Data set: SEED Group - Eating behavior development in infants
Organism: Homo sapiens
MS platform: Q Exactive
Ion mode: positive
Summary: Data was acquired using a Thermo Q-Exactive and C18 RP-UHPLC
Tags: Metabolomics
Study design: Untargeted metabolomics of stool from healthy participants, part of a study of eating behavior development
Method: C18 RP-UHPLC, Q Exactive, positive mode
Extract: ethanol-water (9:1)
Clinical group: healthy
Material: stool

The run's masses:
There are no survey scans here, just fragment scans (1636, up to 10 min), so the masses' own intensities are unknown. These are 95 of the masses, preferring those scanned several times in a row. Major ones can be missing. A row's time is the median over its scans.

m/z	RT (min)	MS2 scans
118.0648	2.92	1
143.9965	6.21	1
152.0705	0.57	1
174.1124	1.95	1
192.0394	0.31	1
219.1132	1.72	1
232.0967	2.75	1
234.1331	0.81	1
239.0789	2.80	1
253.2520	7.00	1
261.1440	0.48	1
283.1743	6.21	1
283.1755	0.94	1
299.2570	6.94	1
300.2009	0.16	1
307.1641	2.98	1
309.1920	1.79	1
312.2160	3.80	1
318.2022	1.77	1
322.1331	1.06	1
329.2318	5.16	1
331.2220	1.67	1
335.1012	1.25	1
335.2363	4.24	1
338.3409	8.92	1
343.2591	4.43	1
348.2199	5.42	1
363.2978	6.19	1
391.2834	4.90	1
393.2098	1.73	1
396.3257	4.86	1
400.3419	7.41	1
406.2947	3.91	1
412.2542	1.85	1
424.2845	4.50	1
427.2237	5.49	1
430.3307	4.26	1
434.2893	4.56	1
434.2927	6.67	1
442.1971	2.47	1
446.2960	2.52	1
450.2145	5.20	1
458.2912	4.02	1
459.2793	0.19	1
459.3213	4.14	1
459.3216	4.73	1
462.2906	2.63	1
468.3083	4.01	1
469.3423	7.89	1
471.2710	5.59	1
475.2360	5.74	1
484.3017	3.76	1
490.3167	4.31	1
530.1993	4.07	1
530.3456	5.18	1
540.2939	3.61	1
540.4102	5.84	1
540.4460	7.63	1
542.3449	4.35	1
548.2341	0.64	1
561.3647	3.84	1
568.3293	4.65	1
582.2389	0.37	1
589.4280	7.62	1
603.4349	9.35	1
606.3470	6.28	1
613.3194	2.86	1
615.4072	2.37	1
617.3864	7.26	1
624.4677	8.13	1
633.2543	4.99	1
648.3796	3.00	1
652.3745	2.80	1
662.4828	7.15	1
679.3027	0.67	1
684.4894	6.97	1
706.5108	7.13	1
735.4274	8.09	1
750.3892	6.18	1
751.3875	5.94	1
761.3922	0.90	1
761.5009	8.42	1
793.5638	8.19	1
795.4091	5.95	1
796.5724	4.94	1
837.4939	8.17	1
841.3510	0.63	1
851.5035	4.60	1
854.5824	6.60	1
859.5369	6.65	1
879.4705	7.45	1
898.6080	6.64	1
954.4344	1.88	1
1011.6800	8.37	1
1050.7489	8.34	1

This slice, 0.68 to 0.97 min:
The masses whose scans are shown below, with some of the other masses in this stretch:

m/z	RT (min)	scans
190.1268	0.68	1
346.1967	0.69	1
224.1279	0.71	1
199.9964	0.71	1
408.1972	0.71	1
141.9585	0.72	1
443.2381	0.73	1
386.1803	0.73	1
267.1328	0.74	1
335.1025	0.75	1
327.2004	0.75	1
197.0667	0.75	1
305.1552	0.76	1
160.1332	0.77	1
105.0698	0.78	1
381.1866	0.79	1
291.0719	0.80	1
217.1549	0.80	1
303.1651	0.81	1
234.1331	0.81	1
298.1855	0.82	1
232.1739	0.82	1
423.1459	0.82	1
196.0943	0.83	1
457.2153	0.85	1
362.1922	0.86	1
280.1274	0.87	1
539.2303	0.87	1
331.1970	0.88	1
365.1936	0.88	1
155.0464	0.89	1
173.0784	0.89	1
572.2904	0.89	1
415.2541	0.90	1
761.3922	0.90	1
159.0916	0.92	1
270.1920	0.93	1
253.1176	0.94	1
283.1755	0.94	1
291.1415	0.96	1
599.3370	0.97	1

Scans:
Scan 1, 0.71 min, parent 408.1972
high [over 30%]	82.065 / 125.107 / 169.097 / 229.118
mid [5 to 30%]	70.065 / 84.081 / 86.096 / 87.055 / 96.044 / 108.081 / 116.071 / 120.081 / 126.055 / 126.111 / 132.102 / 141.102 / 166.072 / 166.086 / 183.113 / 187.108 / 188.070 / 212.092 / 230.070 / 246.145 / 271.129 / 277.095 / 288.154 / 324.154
Ion formula probably C16H30N3O9+.
Fragment ions:
  324.154 C15H22N3O5+
  288.154 C12H22N3O5+
  277.095 C14H15NO5+•
  271.129 C12H19N2O5+
  246.145 C10H20N3O4+
  229.118 C10H17N2O4+
  212.092 C10H14NO4+
  188.070 C11H10NO2+
  187.108 C8H15N2O3+
  183.113 C9H15N2O2+
  169.097 C8H13N2O2+
  166.086 C9H12NO2+
  141.102 C7H13N2O+
  132.102 C6H14NO2+
  126.055 C6H8NO2+
  125.107 C7H13N2+
  120.081 C8H10N+
  116.071 C5H10NO2+
  108.081 C7H10N+
  96.044 C5H6NO+
  87.055 C3H7N2O+
  86.096 C5H12N+
  84.081 C5H10N+
  82.065 C5H8N+
  70.065 C4H8N+

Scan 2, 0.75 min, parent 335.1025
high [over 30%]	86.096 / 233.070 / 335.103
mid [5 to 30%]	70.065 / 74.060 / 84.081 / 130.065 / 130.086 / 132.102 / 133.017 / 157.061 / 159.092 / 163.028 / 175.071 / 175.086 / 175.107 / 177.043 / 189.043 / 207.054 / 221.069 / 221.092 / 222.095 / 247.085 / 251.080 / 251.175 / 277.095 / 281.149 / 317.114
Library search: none. No formula scored well. Small ions: 157.061 C6H9N2O3+, 132.102 C6H14NO2+, 130.086 C6H12NO2+, 130.065 C9H8N+, 86.096 C5H12N+, 84.081 C5H10N+, 74.060 C3H8NO+, 70.065 C4H8N+.

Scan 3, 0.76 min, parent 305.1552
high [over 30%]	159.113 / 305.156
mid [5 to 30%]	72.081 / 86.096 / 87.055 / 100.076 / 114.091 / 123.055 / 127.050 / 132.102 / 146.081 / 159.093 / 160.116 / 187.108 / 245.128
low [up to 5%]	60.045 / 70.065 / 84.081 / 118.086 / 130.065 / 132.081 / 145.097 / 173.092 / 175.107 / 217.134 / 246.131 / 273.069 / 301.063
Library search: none. No formula scored well. Small ions: 100.076 C5H10NO+, 87.055 C3H7N2O+, 86.096 C5H12N+, 84.081 C5H10N+, 72.081 C4H10N+, 70.065 C4H8N+, 60.045 C2H6NO+.

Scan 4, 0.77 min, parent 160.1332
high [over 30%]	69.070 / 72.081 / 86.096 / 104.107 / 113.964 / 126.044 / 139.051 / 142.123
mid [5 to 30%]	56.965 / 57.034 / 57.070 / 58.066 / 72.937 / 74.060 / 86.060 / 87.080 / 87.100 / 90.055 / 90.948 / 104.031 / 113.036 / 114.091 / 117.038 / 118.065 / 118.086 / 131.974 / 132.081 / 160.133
Ion formula C8H18NO2+; adduct and structure open.
Fragment ions:
  160.133 C8H18NO2+ precursor
  142.123 C8H16NO+ (H2O lost)
  118.086 C5H12NO2+ (C3H6 lost)
  114.091 C6H12NO+ (C2H6O lost)
  104.107 C5H14NO+ (C3H4O lost)
  90.055 C3H8NO2+ (C5H10 lost)
  87.080 C5H11O+ (C3H7NO lost)
  86.096 C5H12N+ (C3H6O2 lost)
  86.060 C4H8NO+ (C4H10O lost)
  74.060 C3H8NO+ (C5H10O lost)
  72.081 C4H10N+ (C4H8O2 lost)
  69.070 C5H9+ (C3H9NO2 lost)
  58.066 C3H8N+
  57.070 C4H9+
  57.034 C3H5O+

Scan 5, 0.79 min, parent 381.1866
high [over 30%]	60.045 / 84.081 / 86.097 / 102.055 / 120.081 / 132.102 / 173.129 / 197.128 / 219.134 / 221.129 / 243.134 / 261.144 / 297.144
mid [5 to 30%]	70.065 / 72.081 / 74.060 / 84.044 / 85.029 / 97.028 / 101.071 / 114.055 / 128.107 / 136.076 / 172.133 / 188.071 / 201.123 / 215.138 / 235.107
Ion C15H29N2O9+, likely [M+H]+ of C15H28N2O9; structure open. Class: Carboxylic acids and derivatives.
Fragment ions:
  297.144 C14H21N2O5+
  261.144 C11H21N2O5+
  243.134 C11H19N2O4+
  235.107 C12H15N2O3+
  221.129 C12H17N2O2+
  219.134 C9H19N2O4+
  215.138 C10H19N2O3+
  201.123 C9H17N2O3+
  197.128 C10H17N2O2+
  188.071 C11H10NO2+
  173.129 C8H17N2O2+
  172.133 C9H18NO2+
  136.076 C8H10NO+
  132.102 C6H14NO2+
  128.107 C7H14NO+
  120.081 C8H10N+
  114.055 C5H8NO2+
  102.055 C4H8NO2+
  101.071 C4H9N2O+
  97.028 C5H5O2+
  86.097 C5H12N+
  85.029 C4H5O2+
  84.081 C5H10N+
  84.044 C4H6NO+
  74.060 C3H8NO+
  72.081 C4H10N+
  70.065 C4H8N+
  60.045 C2H6NO+

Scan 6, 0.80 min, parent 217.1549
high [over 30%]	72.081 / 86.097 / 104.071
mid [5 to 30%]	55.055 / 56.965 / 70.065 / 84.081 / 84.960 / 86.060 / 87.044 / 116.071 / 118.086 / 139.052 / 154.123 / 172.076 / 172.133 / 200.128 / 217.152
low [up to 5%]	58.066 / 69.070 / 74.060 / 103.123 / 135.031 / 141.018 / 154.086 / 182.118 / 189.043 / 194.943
Ion C10H21N2O3+, likely [M+H]+ of C10H20N2O3; structure open.
Fragment ions:
  217.152 C10H21N2O3+ precursor
  200.128 C10H18NO3+ (NH3 lost)
  172.133 C9H18NO2+ (CH3NO lost)
  154.123 C9H16NO+ (CH5NO2 lost)
  118.086 C5H12NO2+ (C5H9NO lost)
  116.071 C5H10NO2+
  104.071 C4H10NO2+
  87.044 C4H7O2+
  86.097 C5H12N+
  86.060 C4H8NO+
  84.081 C5H10N+
  72.081 C4H10N+
  70.065 C4H8N+
  55.055 C4H7+

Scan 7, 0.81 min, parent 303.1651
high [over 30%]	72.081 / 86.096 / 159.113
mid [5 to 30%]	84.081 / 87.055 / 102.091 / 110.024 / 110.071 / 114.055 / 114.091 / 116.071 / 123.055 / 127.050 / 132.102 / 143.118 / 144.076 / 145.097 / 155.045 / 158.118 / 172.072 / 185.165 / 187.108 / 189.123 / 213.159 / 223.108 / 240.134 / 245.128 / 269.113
Ion C12H23N4O5+, likely [M+H]+ of C12H22N4O5; structure open.
Fragment ions:
  240.134 C11H18N3O3+ (CH5NO2 lost)
  223.108 C11H15N2O3+
  213.159 C11H21N2O2+ (CH2N2O3 lost)
  189.123 C8H17N2O3+
  187.108 C8H15N2O3+
  185.165 C10H21N2O+
  172.072 C6H10N3O3+
  159.113 C7H15N2O2+
  158.118 C8H16NO2+
  155.045 C6H7N2O3+
  145.097 C6H13N2O2+
  144.076 C5H10N3O2+
  143.118 C7H15N2O+
  132.102 C6H14NO2+
  127.050 C5H7N2O2+
  123.055 C6H7N2O+
  116.071 C5H10NO2+
  114.091 C6H12NO+
  114.055 C5H8NO2+
  110.071 C5H8N3+
  110.024 C5H4NO2+
  102.091 C5H12NO+
  87.055 C3H7N2O+
  86.096 C5H12N+
  84.081 C5H10N+
  72.081 C4H10N+

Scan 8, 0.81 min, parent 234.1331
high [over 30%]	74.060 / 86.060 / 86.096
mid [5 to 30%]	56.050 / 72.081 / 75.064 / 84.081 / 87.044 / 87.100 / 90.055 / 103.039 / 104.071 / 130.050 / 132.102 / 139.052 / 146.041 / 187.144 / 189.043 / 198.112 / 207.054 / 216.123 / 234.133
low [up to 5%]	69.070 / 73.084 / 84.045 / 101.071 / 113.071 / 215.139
Ion C10H20NO5+, likely [M+H]+ of C10H19NO5; structure open.
Fragment ions:
  234.133 C10H20NO5+ precursor
  216.123 C10H18NO4+ (H2O lost)
  198.112 C10H16NO3+ (2 H2O lost)
  132.102 C6H14NO2+
  130.050 C5H8NO3+
  104.071 C4H10NO2+
  103.039 C4H7O3+
  90.055 C3H8NO2+
  87.044 C4H7O2+
  86.096 C5H12N+
  86.060 C4H8NO+
  84.081 C5H10N+
  84.045 C4H6NO+
  74.060 C3H8NO+
  72.081 C4H10N+
  69.070 C5H9+
  56.050 C3H6N+

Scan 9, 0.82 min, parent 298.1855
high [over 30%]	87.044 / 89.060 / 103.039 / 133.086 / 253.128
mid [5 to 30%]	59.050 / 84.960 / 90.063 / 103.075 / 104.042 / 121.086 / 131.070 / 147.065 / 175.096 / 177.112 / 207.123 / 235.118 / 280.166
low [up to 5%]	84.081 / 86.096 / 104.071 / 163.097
Ion C12H28NO7+, likely [M+NH4]+ of C12H24O7; structure open. Class: Carboxylic acids and derivatives.
Structure candidates for C12H24O7 [M+NH4]+, most likely first:
  CCOC(=O)COCCOCCOCCOCCO: 0.48
  something else: 0.52
Fragment ions:
  253.128 C10H21O7+ (C2H7N lost)
  235.118 C10H19O6+
  207.123 C9H19O5+ (C3H9NO2 lost)
  177.112 C8H17O4+
  147.065 C6H11O4+
  131.070 C6H11O3+
  121.086 C5H13O3+
  103.075 C5H11O2+
  103.039 C4H7O3+
  89.060 C4H9O2+
  87.044 C4H7O2+
  59.050 C3H7O+

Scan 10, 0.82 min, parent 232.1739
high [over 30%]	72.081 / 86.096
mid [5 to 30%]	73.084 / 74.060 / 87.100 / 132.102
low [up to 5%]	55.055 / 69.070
[M+H]+ of C11H22N2O3; a weak lead is ValylIsoleucine, CCC(C)C(NC(=O)C(N)C(C)C)C(=O)O or something close to it. Class: Carboxylic acids and derivatives. The selected precursor is its M+1 isotope peak.

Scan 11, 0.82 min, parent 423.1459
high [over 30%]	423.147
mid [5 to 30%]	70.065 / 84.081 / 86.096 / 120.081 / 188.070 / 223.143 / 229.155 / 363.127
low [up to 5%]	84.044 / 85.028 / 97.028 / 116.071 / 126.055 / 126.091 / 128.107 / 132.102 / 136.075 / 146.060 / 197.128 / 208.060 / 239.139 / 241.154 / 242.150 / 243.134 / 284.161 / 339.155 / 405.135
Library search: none. No formula scored well. Neutral losses: H2O to 405.135. Small ions: 132.102 C6H14NO2+, 128.107 C7H14NO+, 126.091 C7H12NO+, 126.055 C6H8NO2+, 120.081 C8H10N+, 116.071 C5H10NO2+, 97.028 C5H5O2+, 86.096 C5H12N+, 85.028 C4H5O2+, 84.081 C5H10N+, 84.044 C4H6NO+, 70.065 C4H8N+.

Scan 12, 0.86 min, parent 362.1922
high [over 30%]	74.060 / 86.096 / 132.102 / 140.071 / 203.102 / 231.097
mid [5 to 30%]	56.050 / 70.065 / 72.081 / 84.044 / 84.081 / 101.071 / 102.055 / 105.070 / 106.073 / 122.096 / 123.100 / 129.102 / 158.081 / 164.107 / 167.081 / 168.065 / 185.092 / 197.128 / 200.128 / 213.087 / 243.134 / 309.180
Ion C15H28N3O7+, likely [M+H]+ of C15H27N3O7; structure open.
Fragment ions:
  243.134 C11H19N2O4+
  231.097 C9H15N2O5+
  213.087 C9H13N2O4+
  203.102 C8H15N2O4+
  200.128 C10H18NO3+
  197.128 C10H17N2O2+
  185.092 C8H13N2O3+
  168.065 C8H10NO3+
  167.081 C8H11N2O2+
  164.107 C10H14NO+
  158.081 C7H12NO3+
  140.071 C7H10NO2+
  132.102 C6H14NO2+
  129.102 C6H13N2O+
  122.096 C8H12N+
  105.070 C8H9+
  102.055 C4H8NO2+
  101.071 C4H9N2O+
  86.096 C5H12N+
  84.081 C5H10N+
  84.044 C4H6NO+
  74.060 C3H8NO+
  72.081 C4H10N+
  70.065 C4H8N+
  56.050 C3H6N+

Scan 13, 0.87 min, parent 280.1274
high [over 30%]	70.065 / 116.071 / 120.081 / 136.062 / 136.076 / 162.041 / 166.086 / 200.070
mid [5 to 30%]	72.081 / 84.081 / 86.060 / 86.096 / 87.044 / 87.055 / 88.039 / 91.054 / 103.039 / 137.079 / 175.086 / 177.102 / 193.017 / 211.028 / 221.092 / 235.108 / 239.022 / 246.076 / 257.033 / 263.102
[M+H]+ of C13H17N3O4; a weak lead is asparaginyl-phenylalanine, NC(=O)CC(N)C(=O)NC(Cc1ccccc1)C(=O)O or something close to it.
Fragment ions:
  263.102 C13H15N2O4+ (NH3 lost)
  235.108 C12H15N2O3+ (CH3NO lost)
  221.092 C11H13N2O3+ (C2H5NO lost)
  200.070 C12H10NO2+
  177.102 C10H13N2O+
  175.086 C10H11N2O+
  166.086 C9H12NO2+
  136.076 C8H10NO+
  120.081 C8H10N+
  116.071 C5H10NO2+
  103.039 C4H7O3+
  91.054 C7H7+
  88.039 C3H6NO2+
  87.055 C3H7N2O+
  87.044 C4H7O2+
  86.096 C5H12N+
  86.060 C4H8NO+
  84.081 C5H10N+
  72.081 C4H10N+
  70.065 C4H8N+

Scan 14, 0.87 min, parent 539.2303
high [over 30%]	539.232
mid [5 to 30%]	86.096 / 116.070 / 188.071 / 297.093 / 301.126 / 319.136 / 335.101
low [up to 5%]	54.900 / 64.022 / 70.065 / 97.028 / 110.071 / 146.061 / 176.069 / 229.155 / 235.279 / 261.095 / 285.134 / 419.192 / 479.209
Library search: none. No formula scored well. Neutral losses: C2H4O2 to 479.209. Small ions: 116.070 C5H10NO2+, 110.071 C5H8N3+, 86.096 C5H12N+, 70.065 C4H8N+.

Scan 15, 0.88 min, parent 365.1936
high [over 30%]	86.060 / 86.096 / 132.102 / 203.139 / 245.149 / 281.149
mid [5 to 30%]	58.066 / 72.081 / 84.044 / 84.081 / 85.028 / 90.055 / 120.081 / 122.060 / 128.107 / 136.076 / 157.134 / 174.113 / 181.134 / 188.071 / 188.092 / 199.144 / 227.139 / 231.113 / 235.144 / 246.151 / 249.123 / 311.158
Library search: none. No formula scored well. Small ions: 174.113 C8H16NO3+, 157.134 C8H17N2O+, 136.076 C8H10NO+, 132.102 C6H14NO2+, 128.107 C7H14NO+, 122.060 C7H8NO+, 120.081 C8H10N+, 90.055 C3H8NO2+, 86.096 C5H12N+, 86.060 C4H8NO+, 85.028 C4H5O2+, 84.081 C5H10N+, 84.044 C4H6NO+, 72.081 C4H10N+, 58.066 C3H8N+.

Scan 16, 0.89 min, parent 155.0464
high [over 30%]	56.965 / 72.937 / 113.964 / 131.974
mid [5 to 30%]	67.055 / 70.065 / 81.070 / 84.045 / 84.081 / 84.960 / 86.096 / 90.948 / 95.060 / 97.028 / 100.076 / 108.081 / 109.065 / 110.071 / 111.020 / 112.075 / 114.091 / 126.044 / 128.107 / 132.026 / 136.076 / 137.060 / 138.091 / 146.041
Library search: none. No formula scored well. Small ions: 97.028 C5H5O2+, 95.060 C5H7N2+, 84.045 C4H6NO+, 67.055 C5H7+.

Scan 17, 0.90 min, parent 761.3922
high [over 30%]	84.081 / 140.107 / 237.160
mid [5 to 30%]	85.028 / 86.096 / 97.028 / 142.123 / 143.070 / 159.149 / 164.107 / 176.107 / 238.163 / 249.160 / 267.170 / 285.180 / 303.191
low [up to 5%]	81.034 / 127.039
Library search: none. No formula scored well. Small ions: 164.107 C10H14NO+, 159.149 C8H19N2O+, 143.070 C7H11O3+, 142.123 C8H16NO+, 140.107 C8H14NO+, 97.028 C5H5O2+, 86.096 C5H12N+, 85.028 C4H5O2+, 84.081 C5H10N+.

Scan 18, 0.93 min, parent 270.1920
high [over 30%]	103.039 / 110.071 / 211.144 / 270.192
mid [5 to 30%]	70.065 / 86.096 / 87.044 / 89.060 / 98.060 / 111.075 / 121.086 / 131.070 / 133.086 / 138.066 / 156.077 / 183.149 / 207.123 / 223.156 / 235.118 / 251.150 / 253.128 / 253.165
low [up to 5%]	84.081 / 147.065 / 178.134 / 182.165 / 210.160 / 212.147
Ion formula probably C12H24N5O2+.
Structure candidates for C12H23N5O2 [M+H]+, most likely first:
  cyclo(L-Leu-Arg), CC(C)CC1NC(=O)C(CCCNC(=N)N)NC1=O: 0.30
  CCC(C)C1NC(=O)C(CCCNC(=N)N)NC1=O (in silico): 0.05
  something else: 0.65
Fragment ions:
  270.192 C12H24N5O2+ precursor
  253.165 C12H21N4O2+ (NH3 lost)
  223.156 C11H19N4O+ (CH5NO lost)
  211.144 C11H19N2O2+ (CH5N3 lost)
  183.149 C10H19N2O+ (C2H5N3O lost)
  156.077 C6H10N3O2+
  138.066 C6H8N3O+
  110.071 C5H8N3+
  98.060 C5H8NO+
  87.044 C4H7O2+
  86.096 C5H12N+
  84.081 C5H10N+
  70.065 C4H8N+

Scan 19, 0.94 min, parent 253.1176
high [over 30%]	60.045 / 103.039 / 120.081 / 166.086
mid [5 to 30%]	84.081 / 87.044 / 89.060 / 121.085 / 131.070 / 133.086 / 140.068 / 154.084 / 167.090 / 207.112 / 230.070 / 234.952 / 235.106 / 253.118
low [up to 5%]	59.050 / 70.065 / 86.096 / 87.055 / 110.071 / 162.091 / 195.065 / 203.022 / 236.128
Level 3: C12H16N2O4 | [M+H]+ | Ser-phe or isomer | NC(CO)C(=O)NC(Cc1ccccc1)C(=O)O.
Fragment ions:
  253.118 C12H17N2O4+ precursor
  207.112 C11H15N2O2+ (CH2O2 lost)
  166.086 C9H12NO2+ (C3H5NO2 lost)
  162.091 C10H12NO+ (C2H5NO3 lost)
  120.081 C8H10N+
  87.055 C3H7N2O+
  86.096 C5H12N+
  84.081 C5H10N+
  70.065 C4H8N+
  60.045 C2H6NO+

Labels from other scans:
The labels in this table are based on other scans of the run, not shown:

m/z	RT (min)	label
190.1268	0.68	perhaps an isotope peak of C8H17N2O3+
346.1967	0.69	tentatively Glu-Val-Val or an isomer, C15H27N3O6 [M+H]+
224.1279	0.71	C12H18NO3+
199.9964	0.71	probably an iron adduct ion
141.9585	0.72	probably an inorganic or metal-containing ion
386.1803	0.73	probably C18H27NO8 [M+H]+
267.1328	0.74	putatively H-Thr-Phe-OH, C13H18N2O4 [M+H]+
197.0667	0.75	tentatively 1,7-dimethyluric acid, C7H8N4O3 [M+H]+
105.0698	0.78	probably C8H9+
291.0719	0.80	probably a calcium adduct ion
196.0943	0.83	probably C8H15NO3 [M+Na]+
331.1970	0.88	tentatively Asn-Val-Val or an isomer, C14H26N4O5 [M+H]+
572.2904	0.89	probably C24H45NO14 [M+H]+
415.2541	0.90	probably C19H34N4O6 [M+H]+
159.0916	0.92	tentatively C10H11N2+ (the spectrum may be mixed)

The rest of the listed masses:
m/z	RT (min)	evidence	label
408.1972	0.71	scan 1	tentatively C16H30N3O9+
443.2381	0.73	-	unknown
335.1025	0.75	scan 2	unknown
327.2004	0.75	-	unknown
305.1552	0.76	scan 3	unknown
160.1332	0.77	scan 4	C8H18NO2+
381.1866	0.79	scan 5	probably C15H28N2O9 [M+H]+
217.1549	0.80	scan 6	probably C10H20N2O3 [M+H]+
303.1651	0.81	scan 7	probably C12H22N4O5 [M+H]+
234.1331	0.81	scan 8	probably C10H19NO5 [M+H]+
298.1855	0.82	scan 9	probably C12H24O7 [M+NH4]+
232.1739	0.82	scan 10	perhaps an isotope peak of C11H23N2O3+
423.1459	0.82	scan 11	unknown
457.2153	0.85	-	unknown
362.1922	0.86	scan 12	probably C15H27N3O7 [M+H]+
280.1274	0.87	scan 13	tentatively asparaginyl-phenylalanine or an isomer, C13H17N3O4 [M+H]+
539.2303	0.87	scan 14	unknown
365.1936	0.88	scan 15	unknown
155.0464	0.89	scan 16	unknown
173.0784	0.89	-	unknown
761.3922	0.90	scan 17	unknown
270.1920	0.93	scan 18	tentatively C12H24N5O2+
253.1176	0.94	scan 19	tentatively Ser-phe or an isomer, C12H16N2O4 [M+H]+
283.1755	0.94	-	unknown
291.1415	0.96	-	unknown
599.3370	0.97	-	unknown